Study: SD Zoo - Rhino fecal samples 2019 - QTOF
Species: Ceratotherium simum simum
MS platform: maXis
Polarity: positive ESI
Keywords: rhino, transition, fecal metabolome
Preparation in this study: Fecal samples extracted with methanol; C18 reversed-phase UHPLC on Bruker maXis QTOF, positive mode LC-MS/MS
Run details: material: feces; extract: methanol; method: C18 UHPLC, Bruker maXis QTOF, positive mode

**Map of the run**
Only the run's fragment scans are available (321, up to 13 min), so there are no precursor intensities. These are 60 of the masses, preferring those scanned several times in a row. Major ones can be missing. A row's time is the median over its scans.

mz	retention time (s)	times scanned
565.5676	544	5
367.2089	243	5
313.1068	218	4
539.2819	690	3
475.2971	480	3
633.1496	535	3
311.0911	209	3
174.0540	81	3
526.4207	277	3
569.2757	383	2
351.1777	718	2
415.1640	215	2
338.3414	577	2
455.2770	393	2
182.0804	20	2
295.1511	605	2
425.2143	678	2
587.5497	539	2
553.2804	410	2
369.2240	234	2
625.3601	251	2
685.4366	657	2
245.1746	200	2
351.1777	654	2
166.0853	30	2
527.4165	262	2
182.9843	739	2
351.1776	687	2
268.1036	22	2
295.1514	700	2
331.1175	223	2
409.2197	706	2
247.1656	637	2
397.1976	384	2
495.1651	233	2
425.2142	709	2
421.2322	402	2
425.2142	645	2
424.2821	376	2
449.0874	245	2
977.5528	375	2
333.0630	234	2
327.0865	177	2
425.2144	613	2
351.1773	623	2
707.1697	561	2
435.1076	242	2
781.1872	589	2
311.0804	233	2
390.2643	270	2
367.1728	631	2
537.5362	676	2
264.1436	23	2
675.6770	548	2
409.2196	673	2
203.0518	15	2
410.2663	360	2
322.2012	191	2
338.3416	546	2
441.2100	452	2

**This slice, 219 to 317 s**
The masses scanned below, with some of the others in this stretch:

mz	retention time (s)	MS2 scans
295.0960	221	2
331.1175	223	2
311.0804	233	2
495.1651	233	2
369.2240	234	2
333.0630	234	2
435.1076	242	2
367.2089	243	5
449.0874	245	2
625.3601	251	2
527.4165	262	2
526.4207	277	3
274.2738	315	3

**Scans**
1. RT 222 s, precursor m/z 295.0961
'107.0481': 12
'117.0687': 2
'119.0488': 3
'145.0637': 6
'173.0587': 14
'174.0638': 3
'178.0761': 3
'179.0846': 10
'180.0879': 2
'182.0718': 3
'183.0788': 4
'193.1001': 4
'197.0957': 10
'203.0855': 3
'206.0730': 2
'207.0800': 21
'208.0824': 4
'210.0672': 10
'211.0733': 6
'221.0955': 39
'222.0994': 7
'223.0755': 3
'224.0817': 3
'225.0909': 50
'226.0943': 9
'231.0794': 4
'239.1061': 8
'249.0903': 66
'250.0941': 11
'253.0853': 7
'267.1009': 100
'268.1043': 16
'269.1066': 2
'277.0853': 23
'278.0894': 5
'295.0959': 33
The ion is C18H15O4+.
Peak assignments:
  107.0481 C7H7O+ (loss of C11H8O3)
  145.0637 C10H9O+ (loss of C8H6O3)
  173.0587 C11H9O2+ (loss of C7H6O2)
  179.0846 C14H11+ (loss of C4H4O4)
  197.0957 C14H13O+ (loss of C4H2O3)
  207.0800 C15H11O+ (loss of C3H4O3)
  211.0733 C14H11O2+ (loss of C4H4O2)
  221.0955 C16H13O+ (loss of C2H2O3)
  225.0909 C15H13O2+ (loss of C3H2O2)
  231.0794 C17H11O+ (loss of CH2O2 + H2O)
  239.1061 C16H15O2+ (loss of C2O2)
  249.0903 C17H13O2+ (loss of CH2O2)
  253.0853 C16H13O3+ (loss of C2H2O)
  267.1009 C17H15O3+ (loss of CO)
  277.0853 C18H13O3+ (loss of H2O)
  295.0959 C18H15O4+ (precursor)

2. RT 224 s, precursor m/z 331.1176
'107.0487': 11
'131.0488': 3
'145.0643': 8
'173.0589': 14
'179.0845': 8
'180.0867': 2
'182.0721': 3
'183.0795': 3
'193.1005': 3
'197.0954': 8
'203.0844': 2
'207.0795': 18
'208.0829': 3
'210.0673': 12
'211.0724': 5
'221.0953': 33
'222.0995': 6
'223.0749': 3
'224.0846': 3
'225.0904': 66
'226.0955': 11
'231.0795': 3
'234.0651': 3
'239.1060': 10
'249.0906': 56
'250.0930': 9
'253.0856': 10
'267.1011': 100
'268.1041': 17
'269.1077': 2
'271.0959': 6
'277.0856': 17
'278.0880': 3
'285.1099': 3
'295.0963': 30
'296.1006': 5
C18H19O6+; most likely C18H18O6 as [M+H]+. No structure assigned.
Peak assignments:
  107.0487 C7H7O+
  145.0643 C10H9O+ (loss of C8H10O5)
  173.0589 C11H9O2+ (loss of C7H10O4)
  179.0845 C14H11+ (loss of C4H8O6)
  197.0954 C14H13O+ (loss of C4H6O5)
  207.0795 C15H11O+ (loss of C3H8O5)
  210.0673 C14H10O2+•
  221.0953 C16H13O+ (loss of C2H6O5)
  225.0904 C15H13O2+ (loss of C3H6O4)
  239.1060 C16H15O2+ (loss of C2H4O4)
  249.0906 C17H13O2+
  253.0856 C16H13O3+ (loss of C2H6O3)
  267.1011 C17H15O3+ (loss of CH2O2 + H2O)
  271.0959 C16H15O4+ (loss of C2H4O2)
  277.0856 C18H13O3+ (loss of 3 H2O)
  295.0963 C18H15O4+ (loss of 2 H2O)

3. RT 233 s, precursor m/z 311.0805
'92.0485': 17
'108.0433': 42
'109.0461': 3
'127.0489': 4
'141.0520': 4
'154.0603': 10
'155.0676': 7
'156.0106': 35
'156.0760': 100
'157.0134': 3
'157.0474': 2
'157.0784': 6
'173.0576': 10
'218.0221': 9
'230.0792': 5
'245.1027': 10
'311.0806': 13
The ion is C12H15N4O4S+. Likely class: Benzene and substituted derivatives.
Peak assignments:
  92.0485 C6H6N+
  108.0433 C6H6NO+
  127.0489 C5H7N2O2+ (loss of C7H8N2O2S)
  154.0603 C6H8N3O2+ (loss of C6H7NO2S)
  156.0106 C6H6NO2S+ (loss of C6H9N3O2)
  156.0760 C6H10N3O2+ (loss of C6H5NO2S)
  218.0221 C6H8N3O4S+ (loss of C6H7N)
  245.1027 C12H13N4O2+ (loss of H2O2S)
  311.0806 C12H15N4O4S+ (precursor)

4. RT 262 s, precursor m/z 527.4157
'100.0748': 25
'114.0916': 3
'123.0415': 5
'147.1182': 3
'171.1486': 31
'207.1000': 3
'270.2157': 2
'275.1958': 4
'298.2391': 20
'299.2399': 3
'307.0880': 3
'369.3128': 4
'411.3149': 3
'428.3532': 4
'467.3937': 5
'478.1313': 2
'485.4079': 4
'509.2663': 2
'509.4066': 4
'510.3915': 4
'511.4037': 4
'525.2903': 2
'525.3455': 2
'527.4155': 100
C28H55N4O5+; most likely C28H54N4O5 as [M+H]+. No structure assigned. Likely class: Fatty Acyls.
Peak assignments:
  100.0748 C5H10NO+
  114.0916 C6H12NO+
  123.0415 C5H5N3O+•
  171.1486 C9H19N2O+
  207.1000 C12H15O3+
  270.2157 C14H28N3O2+
  275.1958 C13H27N2O4+
  369.3128 C26H41O+
  467.3937 C26H51N4O3+ (loss of C2H4O2)
  527.4155 C28H55N4O5+ (precursor)

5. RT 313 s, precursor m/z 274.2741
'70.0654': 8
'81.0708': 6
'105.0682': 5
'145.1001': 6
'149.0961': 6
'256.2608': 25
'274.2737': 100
C16H36NO2+; most likely C16H35NO2 as [M+H]+. No structure assigned.
Peak assignments:
  70.0654 C4H8N+
  256.2608 C16H34NO+ (loss of H2O)
  274.2737 C16H36NO2+ (precursor)

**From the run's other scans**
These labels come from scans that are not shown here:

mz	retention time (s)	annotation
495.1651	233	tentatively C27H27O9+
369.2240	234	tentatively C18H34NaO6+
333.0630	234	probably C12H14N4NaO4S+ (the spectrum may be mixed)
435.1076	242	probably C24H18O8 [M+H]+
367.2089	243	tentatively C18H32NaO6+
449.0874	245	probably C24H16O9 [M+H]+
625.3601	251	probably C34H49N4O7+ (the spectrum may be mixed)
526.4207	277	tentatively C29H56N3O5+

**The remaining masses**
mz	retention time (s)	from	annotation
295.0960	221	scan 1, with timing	probably [M+H-2H2O]+ of the molecule that gives 331.1175 (C18H18O6)
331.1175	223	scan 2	probably C18H18O6 [M+H]+
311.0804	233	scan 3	C12H15N4O4S+
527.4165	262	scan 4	probably C28H54N4O5 [M+H]+
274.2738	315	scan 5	probably C16H35NO2 [M+H]+

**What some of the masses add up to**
- At 223 s, 2 masses probably come from one molecule, C18H18O6: 331.1175 [M+H]+ and 295.0960 [M+H-2H2O]+.